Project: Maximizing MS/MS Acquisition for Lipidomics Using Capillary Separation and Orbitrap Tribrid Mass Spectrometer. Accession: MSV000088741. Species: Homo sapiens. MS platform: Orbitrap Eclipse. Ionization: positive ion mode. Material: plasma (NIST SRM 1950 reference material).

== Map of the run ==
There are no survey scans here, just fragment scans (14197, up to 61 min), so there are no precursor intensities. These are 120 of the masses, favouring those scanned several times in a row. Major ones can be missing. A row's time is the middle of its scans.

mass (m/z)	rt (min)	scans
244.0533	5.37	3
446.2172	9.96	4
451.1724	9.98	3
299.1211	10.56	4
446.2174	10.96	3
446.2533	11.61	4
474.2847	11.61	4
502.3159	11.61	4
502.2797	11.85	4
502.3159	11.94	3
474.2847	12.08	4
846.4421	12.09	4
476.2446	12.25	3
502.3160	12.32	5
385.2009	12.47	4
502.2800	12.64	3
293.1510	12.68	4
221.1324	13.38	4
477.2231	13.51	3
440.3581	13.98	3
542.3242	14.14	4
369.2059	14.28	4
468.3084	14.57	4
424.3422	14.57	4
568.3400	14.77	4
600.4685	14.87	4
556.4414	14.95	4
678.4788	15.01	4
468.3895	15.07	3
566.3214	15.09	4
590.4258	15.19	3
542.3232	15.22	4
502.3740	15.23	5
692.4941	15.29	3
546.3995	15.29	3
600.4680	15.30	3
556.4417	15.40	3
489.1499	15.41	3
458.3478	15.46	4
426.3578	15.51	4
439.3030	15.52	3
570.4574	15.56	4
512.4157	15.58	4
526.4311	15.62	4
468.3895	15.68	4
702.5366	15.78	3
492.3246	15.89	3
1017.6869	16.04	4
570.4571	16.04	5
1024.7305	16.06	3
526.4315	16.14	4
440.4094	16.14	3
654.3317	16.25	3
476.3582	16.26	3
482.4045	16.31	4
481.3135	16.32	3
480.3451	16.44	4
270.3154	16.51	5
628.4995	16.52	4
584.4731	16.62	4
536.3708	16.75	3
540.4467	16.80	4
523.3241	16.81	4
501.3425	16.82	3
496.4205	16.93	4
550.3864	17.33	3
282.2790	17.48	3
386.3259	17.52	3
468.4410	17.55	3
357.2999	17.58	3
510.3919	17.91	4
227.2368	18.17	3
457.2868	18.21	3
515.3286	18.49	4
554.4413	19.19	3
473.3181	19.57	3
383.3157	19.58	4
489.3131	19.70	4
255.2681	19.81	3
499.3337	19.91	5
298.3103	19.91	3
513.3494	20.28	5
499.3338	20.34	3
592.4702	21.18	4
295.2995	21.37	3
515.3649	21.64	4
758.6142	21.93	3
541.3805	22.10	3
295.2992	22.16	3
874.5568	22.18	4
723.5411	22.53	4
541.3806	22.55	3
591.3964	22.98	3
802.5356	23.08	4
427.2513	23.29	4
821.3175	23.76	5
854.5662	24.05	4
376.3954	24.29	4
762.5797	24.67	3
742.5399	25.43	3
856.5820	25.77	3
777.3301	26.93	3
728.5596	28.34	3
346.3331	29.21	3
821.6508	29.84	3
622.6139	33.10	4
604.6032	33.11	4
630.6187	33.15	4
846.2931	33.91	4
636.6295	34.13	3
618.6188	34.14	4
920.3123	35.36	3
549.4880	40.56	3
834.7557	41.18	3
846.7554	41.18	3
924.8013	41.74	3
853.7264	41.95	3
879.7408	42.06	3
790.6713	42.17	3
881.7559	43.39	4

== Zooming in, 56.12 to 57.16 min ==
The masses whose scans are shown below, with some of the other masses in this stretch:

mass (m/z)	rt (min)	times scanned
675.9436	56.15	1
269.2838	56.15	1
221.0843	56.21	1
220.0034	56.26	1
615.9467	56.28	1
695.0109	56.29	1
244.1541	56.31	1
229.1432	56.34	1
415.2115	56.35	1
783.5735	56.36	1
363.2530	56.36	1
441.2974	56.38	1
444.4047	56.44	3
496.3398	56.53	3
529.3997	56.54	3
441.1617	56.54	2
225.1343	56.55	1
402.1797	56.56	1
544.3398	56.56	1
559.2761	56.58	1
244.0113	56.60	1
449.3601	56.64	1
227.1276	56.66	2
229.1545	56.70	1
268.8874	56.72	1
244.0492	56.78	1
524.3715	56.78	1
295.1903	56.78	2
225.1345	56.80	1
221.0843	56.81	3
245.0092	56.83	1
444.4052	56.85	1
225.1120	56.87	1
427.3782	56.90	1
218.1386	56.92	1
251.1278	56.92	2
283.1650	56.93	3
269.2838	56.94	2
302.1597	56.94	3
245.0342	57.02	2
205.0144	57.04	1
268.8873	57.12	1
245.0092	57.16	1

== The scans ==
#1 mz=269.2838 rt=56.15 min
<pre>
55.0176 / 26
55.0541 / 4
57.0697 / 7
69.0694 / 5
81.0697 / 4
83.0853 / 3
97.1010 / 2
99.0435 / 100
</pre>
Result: Tentative composition C18H37O+. Some main peaks are unassigned, so the spectrum may be mixed.

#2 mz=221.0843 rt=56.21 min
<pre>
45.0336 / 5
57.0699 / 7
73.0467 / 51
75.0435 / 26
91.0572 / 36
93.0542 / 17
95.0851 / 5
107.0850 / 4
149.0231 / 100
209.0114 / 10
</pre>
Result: By mass alone: 95.0851 C7H11+, 93.0542 C3H9O3+, 75.0435 C3H7O2+, 57.0699 C4H9+, 45.0336 C2H5O+. Formula: undetermined. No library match.

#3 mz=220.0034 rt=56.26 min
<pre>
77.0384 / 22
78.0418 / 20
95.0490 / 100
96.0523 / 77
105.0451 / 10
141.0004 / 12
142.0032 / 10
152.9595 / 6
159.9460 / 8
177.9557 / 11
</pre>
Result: Losses from the precursor: C3H6 to 177.9557. Formula: undetermined. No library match.

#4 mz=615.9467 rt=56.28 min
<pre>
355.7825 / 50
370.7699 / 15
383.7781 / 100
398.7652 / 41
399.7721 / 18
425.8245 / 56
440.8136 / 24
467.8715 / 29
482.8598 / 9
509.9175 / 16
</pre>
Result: Reads as inorganic or metal-containing ion.

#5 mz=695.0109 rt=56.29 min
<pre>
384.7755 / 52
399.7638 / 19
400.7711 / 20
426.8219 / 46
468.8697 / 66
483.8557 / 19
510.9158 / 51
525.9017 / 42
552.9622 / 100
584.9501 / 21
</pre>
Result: Reads as inorganic or metal-containing ion.

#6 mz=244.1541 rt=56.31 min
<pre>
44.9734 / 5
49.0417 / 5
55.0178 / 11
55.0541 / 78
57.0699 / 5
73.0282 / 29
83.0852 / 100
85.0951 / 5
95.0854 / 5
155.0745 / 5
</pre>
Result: Tentatively 1,6-Bis(acryloyloxy)hexane, C=CC(=O)OCCCCCCOC(=O)C=C or a related isomer (C12H18O4, [M+NH4]+).
Candidates for C12H18O4 [M+NH4]+, with the chance of each:
- 1,6-Bis(acryloyloxy)hexane, C=CC(=O)OCCCCCCOC(=O)C=C (0.34)
- (3-methyl-5-prop-2-enoyloxypentyl) prop-2-enoate, C=CC(=O)OCCC(C)CCOC(=O)C=C (0.04)
- 5-prop-2-enoyloxyhexyl prop-2-enoate, C=CC(=O)OCCCCC(C)OC(=O)C=C (0.04)
- not listed (0.58)
Peaks:
- 95.0854 C7H11+ (loss of C5H11NO4)
- 83.0852 C6H11+ (loss of C6H11NO4)
- 73.0282 C3H5O2+ (loss of C9H17NO2)
- 57.0699 C4H9+ (loss of C8H13NO4)
- 55.0541 C4H7+ (loss of C8H15NO4)
- 55.0178 C3H3O+ (loss of C9H19NO3)

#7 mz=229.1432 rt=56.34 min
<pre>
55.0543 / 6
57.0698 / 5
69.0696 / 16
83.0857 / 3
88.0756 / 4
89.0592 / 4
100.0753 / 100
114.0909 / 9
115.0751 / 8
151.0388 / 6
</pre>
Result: Tentative composition C12H21O4+. This ion alone may not settle the call. Some main peaks are unassigned, so the spectrum may be mixed.

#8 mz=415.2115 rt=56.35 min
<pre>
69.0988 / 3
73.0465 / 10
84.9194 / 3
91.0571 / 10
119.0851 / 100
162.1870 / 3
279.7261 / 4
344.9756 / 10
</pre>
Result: Tentative composition C24H31O6+.
Peaks:
- 119.0851 C9H11+

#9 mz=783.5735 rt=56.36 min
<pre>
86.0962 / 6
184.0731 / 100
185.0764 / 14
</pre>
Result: A weak lead: PC 36:4, C44H80NO8P, [M+H]+. The selected precursor is its M+1 isotope peak.

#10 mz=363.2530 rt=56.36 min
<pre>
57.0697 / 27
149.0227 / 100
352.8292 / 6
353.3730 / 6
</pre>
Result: Tentatively Diheptyl phthalate, CCCCCCCOC(=O)c1ccccc1C(=O)OCCCCCCC or a related isomer (C22H34O4, [M+H]+). Class: Benzene and substituted derivatives.
Candidates for C22H34O4 [M+H]+, with the chance of each:
- Diheptyl phthalate, CCCCCCCOC(=O)c1ccccc1C(=O)OCCCCCCC (0.41)
- Diisoheptyl phthalate, CC(C)CCCCOC(=O)c1ccccc1C(=O)OCCCCC(C)C (0.14)
- 2-tetradecoxycarbonylbenzoic acid, CCCCCCCCCCCCCCOC(=O)c1ccccc1C(=O)O (0.05)
- Hexyl octyl phthalate, CCCCCCCCOC(=O)c1ccccc1C(=O)OCCCCCC (0.04)
- 2-(12-methyltridecoxycarbonyl)benzoic acid, CC(C)CCCCCCCCCCCOC(=O)c1ccccc1C(=O)O (0.04)
- not listed (0.32)
Peaks:
- 149.0227 C8H5O3+
- 57.0697 C4H9+

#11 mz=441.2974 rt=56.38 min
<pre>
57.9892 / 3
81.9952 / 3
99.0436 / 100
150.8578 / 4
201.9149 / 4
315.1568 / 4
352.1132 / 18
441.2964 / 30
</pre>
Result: Tentative composition C26H42NaO4+. This ion alone may not settle the call.
Peaks:
- 441.2964 C26H42NaO4+ (precursor)
- 99.0436 C5H7O2+

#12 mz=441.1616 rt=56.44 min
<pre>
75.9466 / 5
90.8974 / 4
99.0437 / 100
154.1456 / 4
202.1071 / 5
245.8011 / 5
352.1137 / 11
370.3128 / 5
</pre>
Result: By mass alone: 99.0437 C5H7O2+. Tentative formulas, best first: C18H25N4O9+, score 0.20. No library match.

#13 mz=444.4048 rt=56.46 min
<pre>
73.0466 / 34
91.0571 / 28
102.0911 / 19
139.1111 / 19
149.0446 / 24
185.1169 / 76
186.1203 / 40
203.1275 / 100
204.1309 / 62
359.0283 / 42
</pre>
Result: Likely formula C26H50O4 ([M+NH4]+, ion C26H54NO4+). Some main peaks are unassigned, so the spectrum may be mixed.

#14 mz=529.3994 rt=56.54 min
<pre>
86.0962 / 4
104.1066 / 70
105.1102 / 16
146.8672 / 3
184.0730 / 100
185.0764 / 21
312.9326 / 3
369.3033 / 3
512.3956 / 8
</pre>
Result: By mass alone: 104.1066 C5H14NO+. Possible markers: 104.1066 (choline). Tentative formulas, best first: C32H53N2O4+, score 0.22. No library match.

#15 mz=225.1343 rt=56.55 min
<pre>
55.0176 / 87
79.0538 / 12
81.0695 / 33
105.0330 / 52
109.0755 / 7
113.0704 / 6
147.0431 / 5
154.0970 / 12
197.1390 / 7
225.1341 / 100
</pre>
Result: Formula only (level 4): ion C10H17N4O2+; adduct uncertain.
Peaks:
- 225.1341 C10H17N4O2+ (precursor)
- 197.1390 C9H17N4O+ (loss of CO)
- 154.0970 C7H12N3O+ (loss of C3H5NO)
- 113.0704 C5H9N2O+ (loss of C5H8N2O)
- 109.0755 C6H9N2+ (loss of C4H8N2O2)
- 105.0330 C7H5O+ (loss of C3H12N4O)
- 81.0695 C6H9+ (loss of C4H8N4O2)
- 79.0538 C6H7+ (loss of C4H10N4O2)
- 55.0176 C3H3O+ (loss of C7H14N4O)

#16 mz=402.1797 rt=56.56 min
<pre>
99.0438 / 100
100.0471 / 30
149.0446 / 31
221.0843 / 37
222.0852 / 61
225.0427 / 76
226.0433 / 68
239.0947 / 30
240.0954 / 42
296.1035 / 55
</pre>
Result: By mass alone: 99.0438 C5H7O2+. Formula: undetermined. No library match.

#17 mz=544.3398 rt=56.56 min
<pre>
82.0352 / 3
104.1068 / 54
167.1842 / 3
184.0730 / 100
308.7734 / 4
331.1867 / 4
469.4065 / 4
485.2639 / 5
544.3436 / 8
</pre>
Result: Probably LPC 20:4, C28H50NO7P, as [M+H]+.
Peaks:
- 544.3436 C28H51NO7P+ (precursor)
- 485.2639 C25H42O7P+ (loss of C3H9N)
- 184.0730 C5H15NO4P+
- 104.1068 C5H14NO+

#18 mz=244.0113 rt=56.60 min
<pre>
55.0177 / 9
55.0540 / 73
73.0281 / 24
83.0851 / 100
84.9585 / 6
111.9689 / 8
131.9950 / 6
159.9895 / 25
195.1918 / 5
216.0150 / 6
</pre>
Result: By mass alone: 73.0281 C3H5O2+, 55.0177 C3H3O+. Formula: undetermined. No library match.

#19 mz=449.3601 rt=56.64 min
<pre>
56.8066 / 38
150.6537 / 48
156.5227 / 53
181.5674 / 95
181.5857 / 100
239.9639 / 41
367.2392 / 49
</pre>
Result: The ion is C26H50NaO4+. This ion alone may not settle the call. Some main peaks are unassigned, so the spectrum may be mixed.

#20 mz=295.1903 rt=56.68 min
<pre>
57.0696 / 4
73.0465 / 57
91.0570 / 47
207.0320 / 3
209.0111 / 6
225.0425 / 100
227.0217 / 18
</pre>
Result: Reads as siloxane background ion.

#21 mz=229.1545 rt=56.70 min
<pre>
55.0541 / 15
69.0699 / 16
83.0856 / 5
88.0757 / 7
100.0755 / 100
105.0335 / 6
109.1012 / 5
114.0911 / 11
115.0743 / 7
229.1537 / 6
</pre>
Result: Tentative composition C11H21N2O3+.
Peaks:
- 229.1537 C11H21N2O3+ (precursor)
- 115.0743 C6H11O2+ (loss of C5H10N2O)
- 114.0911 C6H12NO+ (loss of C5H9NO2)
- 109.1012 C8H13+ (loss of C3H8N2O3)
- 105.0335 C7H5O+
- 100.0755 C5H10NO+ (loss of C6H11NO2)
- 88.0757 C4H10NO+ (loss of C7H11NO2)
- 83.0856 C6H11+ (loss of C5H10N2O3)
- 69.0699 C5H9+ (loss of C6H12N2O3)
- 55.0541 C4H7+ (loss of C7H14N2O3)

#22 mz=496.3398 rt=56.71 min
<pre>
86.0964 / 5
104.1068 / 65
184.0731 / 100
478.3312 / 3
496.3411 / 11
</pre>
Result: lysophosphatidylcholine; LPC 16:0; C24H50NO7P; [M+H]+.
Peaks:
- 496.3411 C24H51NO7P+ (precursor)
- 184.0731 C5H15NO4P+
- 104.1068 C5H14NO+
- 86.0964 C5H12N+

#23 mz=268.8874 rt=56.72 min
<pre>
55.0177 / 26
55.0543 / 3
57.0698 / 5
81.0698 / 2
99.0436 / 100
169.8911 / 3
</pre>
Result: By mass alone: 55.0177 C3H3O+. Formula: undetermined. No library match.

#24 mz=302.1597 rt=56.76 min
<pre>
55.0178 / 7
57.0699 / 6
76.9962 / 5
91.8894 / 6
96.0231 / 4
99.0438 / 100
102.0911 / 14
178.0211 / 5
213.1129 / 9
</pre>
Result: Likely formula C14H20O6 ([M+NH4]+, ion C14H24NO6+).
Peaks:
- 99.0438 C5H7O2+
- 57.0699 C4H9+
- 55.0178 C3H3O+

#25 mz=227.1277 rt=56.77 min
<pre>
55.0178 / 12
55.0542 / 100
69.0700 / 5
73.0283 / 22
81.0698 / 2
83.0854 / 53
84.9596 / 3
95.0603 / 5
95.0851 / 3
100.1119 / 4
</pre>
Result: Likely formula C12H18O4 ([M+H]+, ion C12H19O4+).
Candidates for C12H18O4 [M+H]+, with the chance of each:
- 1,6-Bis(acryloyloxy)hexane, C=CC(=O)OCCCCCCOC(=O)C=C (0.49)
- (3-methyl-5-prop-2-enoyloxypentyl) prop-2-enoate, C=CC(=O)OCCC(C)CCOC(=O)C=C (0.07)
- 2-prop-2-enoyloxyhexyl prop-2-enoate, C=CC(=O)OCC(CCCC)OC(=O)C=C (0.04)
- 5-prop-2-enoyloxyhexyl prop-2-enoate, C=CC(=O)OCCCCC(C)OC(=O)C=C (0.04)
- not listed (0.36)
Peaks:
- 83.0854 C6H11+ (loss of C6H8O4)
- 73.0283 C3H5O2+ (loss of C9H14O2)
- 69.0700 C5H9+ (loss of C7H10O4)
- 55.0542 C4H7+ (loss of C8H12O4)
- 55.0178 C3H3O+ (loss of C9H16O3)

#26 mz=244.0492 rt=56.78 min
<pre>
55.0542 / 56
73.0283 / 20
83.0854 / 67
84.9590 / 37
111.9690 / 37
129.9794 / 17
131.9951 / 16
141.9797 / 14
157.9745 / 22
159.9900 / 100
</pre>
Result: By mass alone: 83.0854 C6H11+, 73.0283 C3H5O2+, 55.0542 C4H7+. Formula: undetermined. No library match.

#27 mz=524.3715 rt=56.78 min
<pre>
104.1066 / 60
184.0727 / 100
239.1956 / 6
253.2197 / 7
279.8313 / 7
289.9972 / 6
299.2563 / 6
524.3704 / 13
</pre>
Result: Lipid: LPC 18:0 (C26H54NO7P, [M+H]+). Branching and the place of the chain on the backbone are not determined.
Peaks:
- 524.3704 C26H55NO7P+ (precursor)
- 299.2563 C18H35O3+
- 184.0727 C5H15NO4P+
- 104.1066 C5H14NO+

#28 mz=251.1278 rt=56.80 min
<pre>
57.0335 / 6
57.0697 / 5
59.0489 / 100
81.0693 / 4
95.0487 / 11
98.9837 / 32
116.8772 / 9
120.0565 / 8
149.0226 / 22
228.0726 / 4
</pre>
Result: Likely formula C14H18O4 ([M+H]+, ion C14H19O4+).
Candidates for C14H18O4 [M+H]+, with the chance of each:
- Dipropyl phthalate, CCCOC(=O)c1ccccc1C(=O)OCCC (0.28)
- CC1COC(c2ccc(C3OCC(C)O3)cc2)O1 (0.06)
- ethyl 2-(4-acetylphenoxy)-2-methylpropanoate, CCOC(=O)C(C)(C)Oc1ccc(C(C)=O)cc1 (0.03)
- CC(C)(O)C(=O)c1ccc(C(=O)C(C)(C)O)cc1 (0.03)
- not listed (0.60)
Peaks:
- 149.0226 C8H5O3+ (loss of C6H14O)
- 95.0487 C6H7O+ (loss of C8H12O3)
- 59.0489 C3H7O+ (loss of C11H12O3)
- 57.0697 C4H9+ (loss of C10H10O4)
- 57.0335 C3H5O+ (loss of C11H14O3)

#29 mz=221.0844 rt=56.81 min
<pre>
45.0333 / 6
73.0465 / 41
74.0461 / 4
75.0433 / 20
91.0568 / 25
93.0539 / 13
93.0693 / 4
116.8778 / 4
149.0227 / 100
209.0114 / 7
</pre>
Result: By mass alone: 93.0539 C3H9O3+, 75.0433 C3H7O2+, 45.0333 C2H5O+. Formula: undetermined. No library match.

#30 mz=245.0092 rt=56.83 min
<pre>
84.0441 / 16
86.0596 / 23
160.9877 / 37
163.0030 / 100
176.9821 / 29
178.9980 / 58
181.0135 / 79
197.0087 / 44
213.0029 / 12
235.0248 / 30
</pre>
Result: Formula: undetermined. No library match.

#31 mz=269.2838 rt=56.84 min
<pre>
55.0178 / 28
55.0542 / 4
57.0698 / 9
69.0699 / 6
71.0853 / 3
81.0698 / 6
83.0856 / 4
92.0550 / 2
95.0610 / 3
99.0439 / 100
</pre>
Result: Tentative composition C18H37O+. Some main peaks are unassigned, so the spectrum may be mixed.

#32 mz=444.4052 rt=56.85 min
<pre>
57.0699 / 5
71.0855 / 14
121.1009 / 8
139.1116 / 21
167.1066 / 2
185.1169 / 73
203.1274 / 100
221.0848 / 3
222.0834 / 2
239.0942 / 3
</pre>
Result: The ion is C26H54NO4+. Class: Fatty Acyls.
Peaks:
- 203.1274 C10H19O4+
- 185.1169 C10H17O3+
- 139.1116 C9H15O+
- 121.1009 C9H13+
- 71.0855 C5H11+
- 57.0699 C4H9+

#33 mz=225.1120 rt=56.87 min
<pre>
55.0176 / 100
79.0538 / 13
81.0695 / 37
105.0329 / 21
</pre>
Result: The ion is C12H17O4+.
Peaks:
- 105.0329 C7H5O+ (loss of C5H12O3)
- 81.0695 C6H9+ (loss of C6H8O4)
- 79.0538 C6H7+ (loss of C6H10O4)
- 55.0176 C3H3O+ (loss of C9H14O3)

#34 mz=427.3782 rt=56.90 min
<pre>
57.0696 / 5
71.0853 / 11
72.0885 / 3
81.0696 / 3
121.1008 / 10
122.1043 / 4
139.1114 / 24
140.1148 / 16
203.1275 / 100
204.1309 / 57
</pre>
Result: Likely formula C26H50O4 ([M+H]+, ion C26H51O4+). Class: Fatty Acyls.
Peaks:
- 203.1275 C10H19O4+
- 139.1114 C9H15O+
- 121.1008 C9H13+
- 71.0853 C5H11+
- 57.0696 C4H9+

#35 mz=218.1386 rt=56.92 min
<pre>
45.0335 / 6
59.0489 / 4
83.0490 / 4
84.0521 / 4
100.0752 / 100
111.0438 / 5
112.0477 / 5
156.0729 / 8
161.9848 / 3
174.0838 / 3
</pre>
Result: The ion is C10H20NO4+.
Peaks:
- 111.0438 C6H7O2+
- 100.0752 C5H10NO+ (loss of C5H10O3)
- 59.0489 C3H7O+ (loss of C7H13NO3)
- 45.0335 C2H5O+ (loss of C8H15NO3)

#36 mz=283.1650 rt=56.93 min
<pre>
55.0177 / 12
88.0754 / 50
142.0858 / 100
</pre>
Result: Tentative composition C14H23N2O4+.
Peaks:
- 142.0858 C7H12NO2+ (loss of C7H11NO2)
- 88.0754 C4H10NO+ (loss of C10H13NO3)
- 55.0177 C3H3O+

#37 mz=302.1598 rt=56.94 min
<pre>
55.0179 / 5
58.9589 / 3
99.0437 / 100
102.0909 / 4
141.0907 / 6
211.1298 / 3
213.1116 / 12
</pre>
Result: The ion is C14H24NO6+.
Peaks:
- 213.1116 C11H17O4+ (loss of C3H7NO2)
- 141.0907 C8H13O2+ (loss of C6H11NO4)
- 99.0437 C5H7O2+
- 55.0179 C3H3O+

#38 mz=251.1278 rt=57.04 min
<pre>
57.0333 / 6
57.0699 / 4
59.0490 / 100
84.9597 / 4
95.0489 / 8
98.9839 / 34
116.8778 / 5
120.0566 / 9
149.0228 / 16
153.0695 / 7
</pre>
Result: Likely formula C14H18O4 ([M+H]+, ion C14H19O4+).
Candidates for C14H18O4 [M+H]+, with the chance of each:
- Dipropyl phthalate, CCCOC(=O)c1ccccc1C(=O)OCCC (0.28)
- CC1COC(c2ccc(C3OCC(C)O3)cc2)O1 (0.06)
- ethyl 2-(4-acetylphenoxy)-2-methylpropanoate, CCOC(=O)C(C)(C)Oc1ccc(C(C)=O)cc1 (0.03)
- CC(C)(O)C(=O)c1ccc(C(=O)C(C)(C)O)cc1 (0.03)
- not listed (0.60)
Peaks:
- 153.0695 C12H9+
- 149.0228 C8H5O3+ (loss of C6H14O)
- 95.0489 C6H7O+ (loss of C8H12O3)
- 59.0490 C3H7O+ (loss of C11H12O3)
- 57.0333 C3H5O+ (loss of C11H14O3)

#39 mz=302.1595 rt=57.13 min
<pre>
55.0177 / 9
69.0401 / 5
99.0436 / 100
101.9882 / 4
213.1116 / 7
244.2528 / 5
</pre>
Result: Likely formula C14H20O6 ([M+NH4]+, ion C14H24NO6+).
Peaks:
- 213.1116 C11H17O4+ (loss of C3H7NO2)
- 99.0436 C5H7O2+
- 55.0177 C3H3O+

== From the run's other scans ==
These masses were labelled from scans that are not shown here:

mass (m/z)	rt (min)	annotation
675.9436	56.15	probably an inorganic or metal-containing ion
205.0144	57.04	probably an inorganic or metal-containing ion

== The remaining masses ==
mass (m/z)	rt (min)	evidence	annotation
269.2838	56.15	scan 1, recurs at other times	tentatively C18H37O+ (the spectrum may be mixed) (perhaps background, or a peak's tail)
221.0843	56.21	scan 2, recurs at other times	unlabelled (perhaps background, or a peak's tail)
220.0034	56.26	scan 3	unlabelled
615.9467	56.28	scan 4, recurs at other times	probably an inorganic or metal-containing ion (perhaps background, or a peak's tail)
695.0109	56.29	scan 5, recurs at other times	probably an inorganic or metal-containing ion (perhaps background, or a peak's tail)
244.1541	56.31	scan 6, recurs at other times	tentatively 1,6-Bis(acryloyloxy)hexane or an isomer, C12H18O4 [M+NH4]+, usually a lab contaminant (perhaps background, or a peak's tail)
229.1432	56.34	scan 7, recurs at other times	tentatively C12H21O4+ (the spectrum may be mixed) (perhaps background, or a peak's tail)
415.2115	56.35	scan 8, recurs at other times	tentatively C24H31O6+ (perhaps background, or a peak's tail)
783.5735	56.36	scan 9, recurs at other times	perhaps an isotope peak of C44H81NO8P+ (perhaps background, or a peak's tail)
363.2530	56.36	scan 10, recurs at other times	tentatively Diheptyl phthalate or an isomer, C22H34O4 [M+H]+, usually a lab contaminant (perhaps background, or a peak's tail)
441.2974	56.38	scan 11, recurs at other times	tentatively C26H42NaO4+ (perhaps background, or a peak's tail)
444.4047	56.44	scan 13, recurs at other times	probably C26H50O4 [M+NH4]+ (the spectrum may be mixed) (perhaps background, or a peak's tail)
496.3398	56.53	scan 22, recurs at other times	LPC 16:0, C24H50NO7P [M+H]+ (perhaps background, or a peak's tail)
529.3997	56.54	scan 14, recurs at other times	unlabelled (perhaps background, or a peak's tail)
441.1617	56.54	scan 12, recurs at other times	unlabelled (perhaps background, or a peak's tail)
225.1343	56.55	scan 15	C10H17N4O2+
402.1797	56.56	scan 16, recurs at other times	unlabelled (perhaps background, or a peak's tail)
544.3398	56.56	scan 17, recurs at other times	likely LPC 20:4, C28H50NO7P [M+H]+ (perhaps background, or a peak's tail)
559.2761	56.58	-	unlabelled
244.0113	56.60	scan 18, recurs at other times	unlabelled (perhaps background, or a peak's tail)
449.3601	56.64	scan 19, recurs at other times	probably C26H50NaO4+ (the spectrum may be mixed) (perhaps background, or a peak's tail)
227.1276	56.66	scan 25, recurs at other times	probably C12H18O4 [M+H]+ (perhaps background, or a peak's tail)
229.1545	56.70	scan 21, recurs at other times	tentatively C11H21N2O3+ (perhaps background, or a peak's tail)
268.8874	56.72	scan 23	unlabelled
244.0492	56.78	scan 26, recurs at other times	unlabelled (perhaps background, or a peak's tail)
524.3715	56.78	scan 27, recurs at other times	LPC 18:0, C26H54NO7P [M+H]+ (perhaps background, or a peak's tail)
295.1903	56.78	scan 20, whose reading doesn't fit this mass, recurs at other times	unlabelled (perhaps background, or a peak's tail)
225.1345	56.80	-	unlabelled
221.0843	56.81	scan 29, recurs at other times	unlabelled (perhaps background, or a peak's tail)
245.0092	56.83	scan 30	unlabelled
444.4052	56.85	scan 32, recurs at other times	C26H54NO4+ (perhaps background, or a peak's tail)
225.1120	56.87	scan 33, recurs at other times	C12H17O4+ (perhaps background, or a peak's tail)
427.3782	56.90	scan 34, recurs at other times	probably C26H50O4 [M+H]+ (perhaps background, or a peak's tail)
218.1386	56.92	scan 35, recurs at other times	C10H20NO4+ (perhaps background, or a peak's tail)
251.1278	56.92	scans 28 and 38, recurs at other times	probably C14H18O4 [M+H]+ (perhaps background, or a peak's tail)
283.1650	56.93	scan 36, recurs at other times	tentatively C14H23N2O4+ (perhaps background, or a peak's tail)
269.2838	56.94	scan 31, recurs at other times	tentatively C18H37O+ (the spectrum may be mixed) (perhaps background, or a peak's tail)
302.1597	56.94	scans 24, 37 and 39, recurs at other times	probably C14H20O6 [M+NH4]+ (perhaps background, or a peak's tail)
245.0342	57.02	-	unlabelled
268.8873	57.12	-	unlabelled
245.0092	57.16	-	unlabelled